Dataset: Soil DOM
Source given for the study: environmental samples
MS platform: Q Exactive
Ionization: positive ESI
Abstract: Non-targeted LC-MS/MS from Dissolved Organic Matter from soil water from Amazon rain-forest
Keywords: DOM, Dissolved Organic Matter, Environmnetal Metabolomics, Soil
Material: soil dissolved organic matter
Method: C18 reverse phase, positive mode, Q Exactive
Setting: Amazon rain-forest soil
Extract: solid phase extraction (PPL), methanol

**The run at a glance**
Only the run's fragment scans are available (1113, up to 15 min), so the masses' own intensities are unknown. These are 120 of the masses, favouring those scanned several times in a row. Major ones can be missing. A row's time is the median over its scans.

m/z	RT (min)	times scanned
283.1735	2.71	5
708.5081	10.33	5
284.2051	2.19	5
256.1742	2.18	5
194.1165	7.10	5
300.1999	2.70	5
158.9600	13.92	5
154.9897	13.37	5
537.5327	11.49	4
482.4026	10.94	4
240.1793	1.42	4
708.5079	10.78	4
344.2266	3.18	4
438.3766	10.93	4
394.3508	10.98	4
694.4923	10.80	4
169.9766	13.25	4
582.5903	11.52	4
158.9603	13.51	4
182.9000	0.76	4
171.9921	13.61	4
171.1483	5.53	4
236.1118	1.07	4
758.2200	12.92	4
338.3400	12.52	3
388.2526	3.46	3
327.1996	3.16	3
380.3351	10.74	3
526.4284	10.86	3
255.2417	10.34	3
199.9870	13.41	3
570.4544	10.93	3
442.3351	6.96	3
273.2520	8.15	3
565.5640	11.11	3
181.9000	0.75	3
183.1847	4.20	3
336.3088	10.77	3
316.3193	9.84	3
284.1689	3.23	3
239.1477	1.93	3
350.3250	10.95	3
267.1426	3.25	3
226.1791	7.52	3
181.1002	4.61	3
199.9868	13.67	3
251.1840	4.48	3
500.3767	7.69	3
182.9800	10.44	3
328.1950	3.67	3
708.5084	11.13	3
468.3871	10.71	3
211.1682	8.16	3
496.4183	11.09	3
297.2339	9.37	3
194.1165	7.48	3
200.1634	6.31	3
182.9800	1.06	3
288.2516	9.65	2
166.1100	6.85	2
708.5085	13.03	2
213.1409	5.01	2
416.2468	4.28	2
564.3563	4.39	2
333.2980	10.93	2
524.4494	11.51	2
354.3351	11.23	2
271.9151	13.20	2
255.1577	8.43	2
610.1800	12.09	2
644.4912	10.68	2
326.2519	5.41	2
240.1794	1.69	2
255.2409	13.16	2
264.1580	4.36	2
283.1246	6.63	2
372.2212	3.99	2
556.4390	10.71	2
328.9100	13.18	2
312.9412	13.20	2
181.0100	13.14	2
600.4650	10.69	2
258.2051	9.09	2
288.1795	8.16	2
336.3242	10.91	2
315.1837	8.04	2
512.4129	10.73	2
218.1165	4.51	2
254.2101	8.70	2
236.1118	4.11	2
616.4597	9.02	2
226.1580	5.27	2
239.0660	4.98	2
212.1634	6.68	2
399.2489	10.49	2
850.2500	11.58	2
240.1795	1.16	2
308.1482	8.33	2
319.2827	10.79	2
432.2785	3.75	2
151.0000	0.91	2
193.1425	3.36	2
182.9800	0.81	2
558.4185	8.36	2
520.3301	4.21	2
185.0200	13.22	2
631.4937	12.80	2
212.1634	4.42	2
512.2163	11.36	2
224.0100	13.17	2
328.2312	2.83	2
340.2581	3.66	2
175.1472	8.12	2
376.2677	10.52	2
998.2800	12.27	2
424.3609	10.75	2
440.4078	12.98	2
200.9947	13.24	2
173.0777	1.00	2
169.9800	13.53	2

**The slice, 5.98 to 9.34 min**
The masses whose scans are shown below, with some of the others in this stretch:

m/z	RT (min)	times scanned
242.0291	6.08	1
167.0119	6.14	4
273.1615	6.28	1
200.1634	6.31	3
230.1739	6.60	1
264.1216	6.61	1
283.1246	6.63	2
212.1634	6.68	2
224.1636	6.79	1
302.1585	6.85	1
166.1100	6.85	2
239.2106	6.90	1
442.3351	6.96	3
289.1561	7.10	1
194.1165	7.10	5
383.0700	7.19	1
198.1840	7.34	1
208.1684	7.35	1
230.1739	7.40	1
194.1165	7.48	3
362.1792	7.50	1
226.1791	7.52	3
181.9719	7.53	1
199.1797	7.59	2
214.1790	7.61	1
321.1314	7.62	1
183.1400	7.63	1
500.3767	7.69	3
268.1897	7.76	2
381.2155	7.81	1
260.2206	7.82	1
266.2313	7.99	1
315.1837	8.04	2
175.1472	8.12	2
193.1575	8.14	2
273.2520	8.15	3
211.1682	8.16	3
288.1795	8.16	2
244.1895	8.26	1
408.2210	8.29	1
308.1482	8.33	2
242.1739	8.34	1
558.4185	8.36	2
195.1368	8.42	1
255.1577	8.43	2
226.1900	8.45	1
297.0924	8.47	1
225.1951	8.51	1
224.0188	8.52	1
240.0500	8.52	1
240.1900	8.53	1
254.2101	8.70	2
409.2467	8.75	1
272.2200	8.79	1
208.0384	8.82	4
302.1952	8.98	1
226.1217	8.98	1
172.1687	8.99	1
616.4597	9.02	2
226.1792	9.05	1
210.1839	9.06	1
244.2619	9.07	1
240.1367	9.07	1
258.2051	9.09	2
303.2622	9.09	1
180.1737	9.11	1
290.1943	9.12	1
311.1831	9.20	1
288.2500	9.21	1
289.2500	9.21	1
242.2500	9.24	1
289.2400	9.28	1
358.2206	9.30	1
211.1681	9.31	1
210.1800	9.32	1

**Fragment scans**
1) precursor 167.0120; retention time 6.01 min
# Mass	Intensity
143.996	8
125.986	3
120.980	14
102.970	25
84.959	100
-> Reads as inorganic or metal-containing ion.

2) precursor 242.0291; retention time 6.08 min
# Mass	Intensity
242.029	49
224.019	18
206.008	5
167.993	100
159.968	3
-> Tentatively 3-(1,3-benzothiazol-2-ylsulfanyl)propane-1,2-diol, OCC(O)CSc1nc2ccccc2s1 (C10H11NO2S2, [M+H]+). Likely class: Benzothiazoles.
Chance of each structure for C10H11NO2S2 [M+H]+:
3-(1,3-benzothiazol-2-ylsulfanyl)propane-1,2-diol, OCC(O)CSc1nc2ccccc2s1, p=69%
not listed, p=31%
Peak formulas, by exact mass:
242.029 = C10H12NO2S2+ precursor
224.019 = C10H10NOS2+ (loss of H2O)
206.008 = C10H8NS2+ (loss of 2 H2O)
167.993 = C7H6NS2+ (loss of C3H6O2)

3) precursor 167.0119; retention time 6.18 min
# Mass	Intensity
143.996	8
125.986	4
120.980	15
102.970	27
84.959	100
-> Reads as inorganic or metal-containing ion.

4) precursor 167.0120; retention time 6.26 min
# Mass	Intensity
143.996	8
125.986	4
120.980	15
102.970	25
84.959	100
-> Reads as inorganic or metal-containing ion.

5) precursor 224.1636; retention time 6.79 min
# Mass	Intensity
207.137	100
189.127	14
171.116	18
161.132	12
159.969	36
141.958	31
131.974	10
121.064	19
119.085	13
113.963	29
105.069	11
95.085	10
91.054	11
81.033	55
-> Tentative composition C13H22NO2+.
Peak formulas, by exact mass:
207.137 = C13H19O2+ (loss of NH3)
189.127 = C13H17O+ (loss of H2O + NH3)
171.116 = C13H15+ (loss of 2 H2O + NH3)
161.132 = C12H17+ (loss of CH5NO2)
121.064 = C8H9O+
119.085 = C9H11+
105.069 = C8H9+
95.085 = C7H11+
91.054 = C7H7+
81.033 = C5H5O+

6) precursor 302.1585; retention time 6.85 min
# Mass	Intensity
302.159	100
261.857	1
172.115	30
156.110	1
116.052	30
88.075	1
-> Ion formula C14H24NO6+; adduct and structure open. This scan alone may not settle the call.

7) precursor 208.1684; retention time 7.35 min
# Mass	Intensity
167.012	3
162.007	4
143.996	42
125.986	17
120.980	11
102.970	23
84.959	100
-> Tentative composition C13H22NO+. This ion alone may not settle the call. Some main peaks are unassigned, so the spectrum may be mixed.

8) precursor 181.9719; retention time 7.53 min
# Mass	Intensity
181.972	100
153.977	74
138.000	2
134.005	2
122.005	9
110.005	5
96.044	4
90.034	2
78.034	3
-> Likely formula C7H3NOS2 ([M+H]+, ion C7H4NOS2+).
Peak formulas, by exact mass:
181.972 = C7H4NOS2+ precursor
153.977 = C6H4NS2+ (loss of CO)
122.005 = C6H4NS+ (loss of COS)
110.005 = C5H4NS+ (loss of C2OS)

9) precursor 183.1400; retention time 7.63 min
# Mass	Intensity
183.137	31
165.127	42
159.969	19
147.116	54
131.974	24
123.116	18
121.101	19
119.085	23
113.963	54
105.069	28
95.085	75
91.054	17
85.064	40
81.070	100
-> Unassigned.

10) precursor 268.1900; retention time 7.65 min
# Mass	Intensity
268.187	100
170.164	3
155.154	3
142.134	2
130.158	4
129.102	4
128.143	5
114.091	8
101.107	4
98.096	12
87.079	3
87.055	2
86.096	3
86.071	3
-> Fragments with one fitting formula: 130.158 C8H20N+, 128.143 C8H18N+, 114.091 C6H12NO+, 101.107 C5H13N2+, 98.096 C6H12N+, 86.096 C5H12N+. Commonly read as 86.096 (leucine or isoleucine immonium), though other structures fit. Ranked ion formulas (unconfirmed): C15H26NO3+, score 0.12.

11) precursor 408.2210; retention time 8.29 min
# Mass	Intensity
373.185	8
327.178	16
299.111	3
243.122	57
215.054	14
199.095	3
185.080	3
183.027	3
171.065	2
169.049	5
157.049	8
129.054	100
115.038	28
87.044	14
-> Likely formula C18H30O9 ([M+NH4]+, ion C18H34NO9+).
Peak formulas, by exact mass:
373.185 = C18H29O8+ (loss of H2O + NH3)
327.178 = C17H27O6+
243.122 = C12H19O5+
215.054 = C9H11O6+
169.049 = C8H9O4+
157.049 = C7H9O4+
129.054 = C6H9O3+
115.038 = C5H7O3+
87.044 = C4H7O2+

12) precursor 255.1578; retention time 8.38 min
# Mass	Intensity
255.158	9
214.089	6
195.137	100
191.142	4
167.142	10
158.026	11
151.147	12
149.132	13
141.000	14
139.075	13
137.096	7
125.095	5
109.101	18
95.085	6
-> Likely formula C14H22O4 ([M+H]+, ion C14H23O4+).
Peak formulas, by exact mass:
255.158 = C14H23O4+ precursor
195.137 = C12H19O2+ (loss of C2H4O2)
191.142 = C13H19O+ (loss of CH2O2 + H2O)
167.142 = C11H19O+ (loss of C3H4O3)
151.147 = C11H19+
149.132 = C11H17+
139.075 = C8H11O2+
137.096 = C9H13O+
125.095 = C8H13O+
109.101 = C8H13+
95.085 = C7H11+

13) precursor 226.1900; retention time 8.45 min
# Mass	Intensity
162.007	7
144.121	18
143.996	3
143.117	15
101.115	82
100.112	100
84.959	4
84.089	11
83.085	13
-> Fragments with one fitting formula: 143.117 C7H15N2O+, 100.112 C6H14N+, 83.085 C6H11+.

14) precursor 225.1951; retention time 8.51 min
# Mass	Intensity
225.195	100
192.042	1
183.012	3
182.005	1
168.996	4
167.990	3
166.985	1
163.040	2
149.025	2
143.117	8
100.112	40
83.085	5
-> Tentatively Dicyclohexylurea, O=C(NC1CCCCC1)NC1CCCCC1 (C13H24N2O, [M+H]+). This scan alone may not settle the call.
Chance of each structure for C13H24N2O [M+H]+:
Dicyclohexylurea, O=C(NC1CCCCC1)NC1CCCCC1, p=54%
not listed, p=46%
Peak formulas, by exact mass:
225.195 = C13H25N2O+ precursor
143.117 = C7H15N2O+ (loss of C6H10)
100.112 = C6H14N+
83.085 = C6H11+

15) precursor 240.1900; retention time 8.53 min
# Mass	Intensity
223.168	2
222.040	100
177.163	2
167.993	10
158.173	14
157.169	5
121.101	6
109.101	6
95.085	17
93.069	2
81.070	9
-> No confident match or formula.

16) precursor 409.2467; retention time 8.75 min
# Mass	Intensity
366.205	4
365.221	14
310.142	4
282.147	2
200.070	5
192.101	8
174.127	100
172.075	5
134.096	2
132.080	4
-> Ion formula C25H33N2O3+; adduct and structure open. Likely class: Tetrahydroisoquinolines.
Peak formulas, by exact mass:
366.205 = C23H28NO3+ (loss of C2H5N)
365.221 = C23H29N2O2+ (loss of C2H4O)
310.142 = C19H20NO3+ (loss of C6H13N)
200.070 = C12H10NO2+
192.101 = C11H14NO2+
174.127 = C12H16N+
172.075 = C11H10NO+
132.080 = C9H10N+

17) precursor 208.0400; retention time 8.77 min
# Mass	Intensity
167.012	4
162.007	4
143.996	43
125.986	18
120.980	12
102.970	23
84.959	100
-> Reads as inorganic or metal-containing ion.

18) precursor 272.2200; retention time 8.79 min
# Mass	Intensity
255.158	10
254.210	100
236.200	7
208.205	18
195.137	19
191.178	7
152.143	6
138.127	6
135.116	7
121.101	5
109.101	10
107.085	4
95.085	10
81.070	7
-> Likely formula C15H29NO3 ([M+H]+, ion C15H30NO3+).
Chance of each structure for C15H29NO3 [M+H]+:
15-amino-15-oxopentadecanoic acid, NC(=O)CCCCCCCCCCCCCC(=O)O (in silico), p=16%
not listed, p=84%
Peak formulas, by exact mass:
254.210 = C15H28NO2+ (loss of H2O)
236.200 = C15H26NO+ (loss of 2 H2O)
208.205 = C14H26N+ (loss of CH2O2 + H2O)
195.137 = C12H19O2+
191.178 = C14H23+
152.143 = C10H18N+
138.127 = C9H16N+
135.116 = C10H15+
121.101 = C9H13+
109.101 = C8H13+
95.085 = C7H11+
81.070 = C6H9+

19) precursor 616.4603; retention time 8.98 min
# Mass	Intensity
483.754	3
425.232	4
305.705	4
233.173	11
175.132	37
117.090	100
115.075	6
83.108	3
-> [M+NH4]+ of C30H62O11: PPG (10), CC(O)COC(C)COC(C)COC(C)COC(C)COC(C)COC(C)COC(C)COC(C)COC(C)CO, or an isomer much like it. Likely class: Organooxygen compounds.
Chance of each structure for C30H62O11 [M+NH4]+:
PPG (10), CC(O)COC(C)COC(C)COC(C)COC(C)COC(C)COC(C)COC(C)COC(C)COC(C)CO, p=47%
CC(O)COC(C)COC(C)COC(C)COC(C)COCC(C)OCC(C)OCC(C)OCC(C)OCC(C)O, p=10%
not listed, p=43%
Peak formulas, by exact mass:
233.173 = C12H25O4+
175.132 = C9H19O3+
117.090 = C6H13O2+
115.075 = C6H11O2+

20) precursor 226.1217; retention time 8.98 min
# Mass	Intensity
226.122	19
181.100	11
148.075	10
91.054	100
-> Ion formula C15H16NO+; adduct and structure open.
Peak formulas, by exact mass:
226.122 = C15H16NO+ precursor
181.100 = C14H13+ (loss of CH3NO)
148.075 = C9H10NO+ (loss of C6H6)
91.054 = C7H7+

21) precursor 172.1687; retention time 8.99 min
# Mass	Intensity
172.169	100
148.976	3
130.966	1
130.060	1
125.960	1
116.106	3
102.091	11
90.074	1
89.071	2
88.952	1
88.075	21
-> Likely formula C10H21NO ([M+H]+, ion C10H22NO+).
Chance of each structure for C10H21NO [M+H]+:
Decanamide, CCCCCCCCCC(N)=O, p=12%
N,N-Dimethyloctanamide, CCCCCCCC(=O)N(C)C, p=7%
not listed, p=81%
Peak formulas, by exact mass:
172.169 = C10H22NO+ precursor
116.106 = C6H14NO+ (loss of C4H8)
102.091 = C5H12NO+ (loss of C5H10)
88.075 = C4H10NO+ (loss of C6H12)

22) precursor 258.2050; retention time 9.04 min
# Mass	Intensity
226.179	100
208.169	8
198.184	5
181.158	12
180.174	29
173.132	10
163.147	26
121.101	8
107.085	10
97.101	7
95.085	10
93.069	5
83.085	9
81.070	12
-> Ion formula C14H28NO3+; adduct and structure open. Likely class: Fatty Acyls.
Peak formulas, by exact mass:
226.179 = C13H24NO2+ (loss of CH4O)
208.169 = C13H22NO+
198.184 = C12H24NO+ (loss of C2H4O2)
181.158 = C12H21O+ (loss of C2H7NO2)
180.174 = C12H22N+ (loss of C2H6O3)
173.132 = C13H17+
163.147 = C12H19+
121.101 = C9H13+
107.085 = C8H11+
97.101 = C7H13+
95.085 = C7H11+
93.069 = C7H9+
83.085 = C6H11+
81.070 = C6H9+

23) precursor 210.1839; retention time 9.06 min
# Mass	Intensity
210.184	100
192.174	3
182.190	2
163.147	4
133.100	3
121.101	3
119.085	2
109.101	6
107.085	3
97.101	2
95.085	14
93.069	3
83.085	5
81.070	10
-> Ion formula C13H24NO+; adduct and structure open.
Peak formulas, by exact mass:
210.184 = C13H24NO+ precursor
192.174 = C13H22N+ (loss of H2O)
182.190 = C12H24N+ (loss of CO)
163.147 = C12H19+ (loss of CH5NO)
133.100 = C10H13+
121.101 = C9H13+ (loss of C4H11NO)
109.101 = C8H13+
107.085 = C8H11+
97.101 = C7H13+
95.085 = C7H11+
93.069 = C7H9+
83.085 = C6H11+
81.070 = C6H9+

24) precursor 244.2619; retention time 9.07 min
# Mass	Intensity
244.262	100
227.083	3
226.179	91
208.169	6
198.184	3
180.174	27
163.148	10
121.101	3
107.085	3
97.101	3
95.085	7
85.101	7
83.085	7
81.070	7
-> Tentative composition C15H34NO+. The call may need more than this one scan. Some main peaks are unassigned, so the spectrum may be mixed.

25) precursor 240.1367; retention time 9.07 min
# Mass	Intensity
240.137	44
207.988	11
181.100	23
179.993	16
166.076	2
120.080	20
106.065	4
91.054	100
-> Tentatively N,N-dibenzylacetamide, CC(=O)N(Cc1ccccc1)Cc1ccccc1 (C16H17NO, [M+H]+). Likely class: Benzene and substituted derivatives.
Chance of each structure for C16H17NO [M+H]+:
N,N-dibenzylacetamide, CC(=O)N(Cc1ccccc1)Cc1ccccc1, p=58%
not listed, p=42%
Peak formulas, by exact mass:
240.137 = C16H18NO+ precursor
181.100 = C14H13+ (loss of C2H5NO)
120.080 = C8H10N+
91.054 = C7H7+

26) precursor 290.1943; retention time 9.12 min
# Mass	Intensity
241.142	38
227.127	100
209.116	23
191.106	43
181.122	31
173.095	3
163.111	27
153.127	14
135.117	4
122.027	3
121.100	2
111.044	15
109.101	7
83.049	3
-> Likely formula C14H24O5 ([M+NH4]+, ion C14H28NO5+).
Peak formulas, by exact mass:
241.142 = C13H21O4+
227.127 = C12H19O4+
209.116 = C12H17O3+
191.106 = C12H15O2+
181.122 = C11H17O2+
163.111 = C11H15O+
153.127 = C10H17O+
111.044 = C6H7O2+
109.101 = C8H13+

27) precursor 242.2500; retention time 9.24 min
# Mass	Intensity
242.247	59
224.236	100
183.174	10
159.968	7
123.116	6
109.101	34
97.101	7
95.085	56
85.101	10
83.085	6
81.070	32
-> Unknown.

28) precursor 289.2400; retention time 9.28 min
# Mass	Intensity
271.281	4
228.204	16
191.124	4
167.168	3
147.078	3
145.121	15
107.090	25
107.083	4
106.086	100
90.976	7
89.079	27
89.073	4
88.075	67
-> Fragments with one fitting formula: 88.075 C4H10NO+.

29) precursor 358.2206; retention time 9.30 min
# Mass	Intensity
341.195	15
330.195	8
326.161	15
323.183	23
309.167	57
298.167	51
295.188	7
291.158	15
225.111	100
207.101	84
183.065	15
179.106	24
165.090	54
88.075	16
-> Likely formula C18H28O6 ([M+NH4]+, ion C18H32NO6+).
Peak formulas, by exact mass:
341.195 = C18H29O6+ (loss of NH3)
323.183 = C18H27O5+ (loss of H2O + NH3)
309.167 = C17H25O5+
295.188 = C17H27O4+ (loss of CH5NO2)
291.158 = C17H23O4+
225.111 = C12H17O4+
183.065 = C9H11O4+
179.106 = C11H15O2+
165.090 = C10H13O2+

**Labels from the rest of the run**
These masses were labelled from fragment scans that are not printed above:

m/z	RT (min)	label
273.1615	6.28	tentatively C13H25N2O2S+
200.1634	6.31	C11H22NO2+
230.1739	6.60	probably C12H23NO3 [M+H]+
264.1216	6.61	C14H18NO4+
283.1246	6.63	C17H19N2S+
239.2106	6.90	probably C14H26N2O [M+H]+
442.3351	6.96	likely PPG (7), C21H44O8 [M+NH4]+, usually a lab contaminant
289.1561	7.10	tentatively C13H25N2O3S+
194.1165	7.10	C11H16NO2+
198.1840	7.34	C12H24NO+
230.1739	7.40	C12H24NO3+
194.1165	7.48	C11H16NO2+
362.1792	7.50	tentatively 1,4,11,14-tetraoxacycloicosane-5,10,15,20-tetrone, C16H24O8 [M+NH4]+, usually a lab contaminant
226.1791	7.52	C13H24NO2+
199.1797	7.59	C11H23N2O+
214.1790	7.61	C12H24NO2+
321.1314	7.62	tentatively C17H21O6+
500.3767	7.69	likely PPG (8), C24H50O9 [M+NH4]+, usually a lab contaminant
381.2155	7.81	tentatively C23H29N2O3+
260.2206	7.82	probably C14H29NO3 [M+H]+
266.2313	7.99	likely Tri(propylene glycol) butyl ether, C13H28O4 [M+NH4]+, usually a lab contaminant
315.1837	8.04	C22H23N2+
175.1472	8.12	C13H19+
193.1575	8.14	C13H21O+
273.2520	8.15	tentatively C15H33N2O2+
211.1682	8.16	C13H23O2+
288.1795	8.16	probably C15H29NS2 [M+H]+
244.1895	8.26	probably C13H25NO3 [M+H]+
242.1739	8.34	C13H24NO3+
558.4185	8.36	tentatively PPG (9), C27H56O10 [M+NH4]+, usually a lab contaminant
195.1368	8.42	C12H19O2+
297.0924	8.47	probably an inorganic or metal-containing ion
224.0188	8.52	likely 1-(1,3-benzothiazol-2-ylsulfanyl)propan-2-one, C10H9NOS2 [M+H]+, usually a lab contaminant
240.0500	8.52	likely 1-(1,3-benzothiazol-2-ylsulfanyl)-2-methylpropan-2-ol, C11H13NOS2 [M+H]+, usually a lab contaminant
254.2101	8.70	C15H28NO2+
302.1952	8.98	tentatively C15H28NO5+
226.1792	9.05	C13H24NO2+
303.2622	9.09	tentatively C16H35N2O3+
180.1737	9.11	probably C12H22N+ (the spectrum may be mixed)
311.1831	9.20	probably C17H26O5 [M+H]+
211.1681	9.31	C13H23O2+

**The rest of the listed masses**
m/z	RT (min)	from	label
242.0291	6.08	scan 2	tentatively 3-(1,3-benzothiazol-2-ylsulfanyl)propane-1,2-diol, C10H11NO2S2 [M+H]+, usually a lab contaminant
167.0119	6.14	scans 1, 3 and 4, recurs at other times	probably an inorganic or metal-containing ion (perhaps background, or a peak's tail)
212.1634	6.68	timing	probably [M+H-H2O]+ of the molecule that gives 230.1739 (C12H23NO3)
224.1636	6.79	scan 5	tentatively C13H22NO2+
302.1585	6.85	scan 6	probably C14H24NO6+
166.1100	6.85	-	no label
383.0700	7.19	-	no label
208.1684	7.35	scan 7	tentatively C13H22NO+ (the spectrum may be mixed)
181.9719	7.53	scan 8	probably C7H3NOS2 [M+H]+
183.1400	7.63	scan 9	no label
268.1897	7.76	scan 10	no label
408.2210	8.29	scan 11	probably C18H30O9 [M+NH4]+
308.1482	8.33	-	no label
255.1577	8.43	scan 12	probably C14H22O4 [M+H]+
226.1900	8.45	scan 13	no label
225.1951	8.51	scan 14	tentatively Dicyclohexylurea, C13H24N2O [M+H]+, usually a lab contaminant
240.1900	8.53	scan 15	no label
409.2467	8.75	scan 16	C25H33N2O3+
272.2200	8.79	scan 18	probably C15H29NO3 [M+H]+
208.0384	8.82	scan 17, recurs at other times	probably an inorganic or metal-containing ion (perhaps background, or a peak's tail)
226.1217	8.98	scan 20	C15H16NO+
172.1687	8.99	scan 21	probably C10H21NO [M+H]+
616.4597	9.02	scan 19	PPG (10) or an isomer, C30H62O11 [M+NH4]+, usually a lab contaminant
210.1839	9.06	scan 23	C13H24NO+
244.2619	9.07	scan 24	tentatively C15H34NO+ (the spectrum may be mixed)
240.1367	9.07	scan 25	tentatively N,N-dibenzylacetamide, C16H17NO [M+H]+
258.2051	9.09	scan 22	C14H28NO3+
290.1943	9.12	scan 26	probably C14H24O5 [M+NH4]+
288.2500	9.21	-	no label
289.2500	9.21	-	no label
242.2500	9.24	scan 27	no label
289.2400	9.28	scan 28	no label
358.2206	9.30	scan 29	probably C18H28O6 [M+NH4]+
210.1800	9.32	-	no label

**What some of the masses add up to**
- At 6.60 min, 2 masses probably come from one molecule, C12H23NO3: 230.1739 [M+H]+ and 212.1634 [M+H-H2O]+.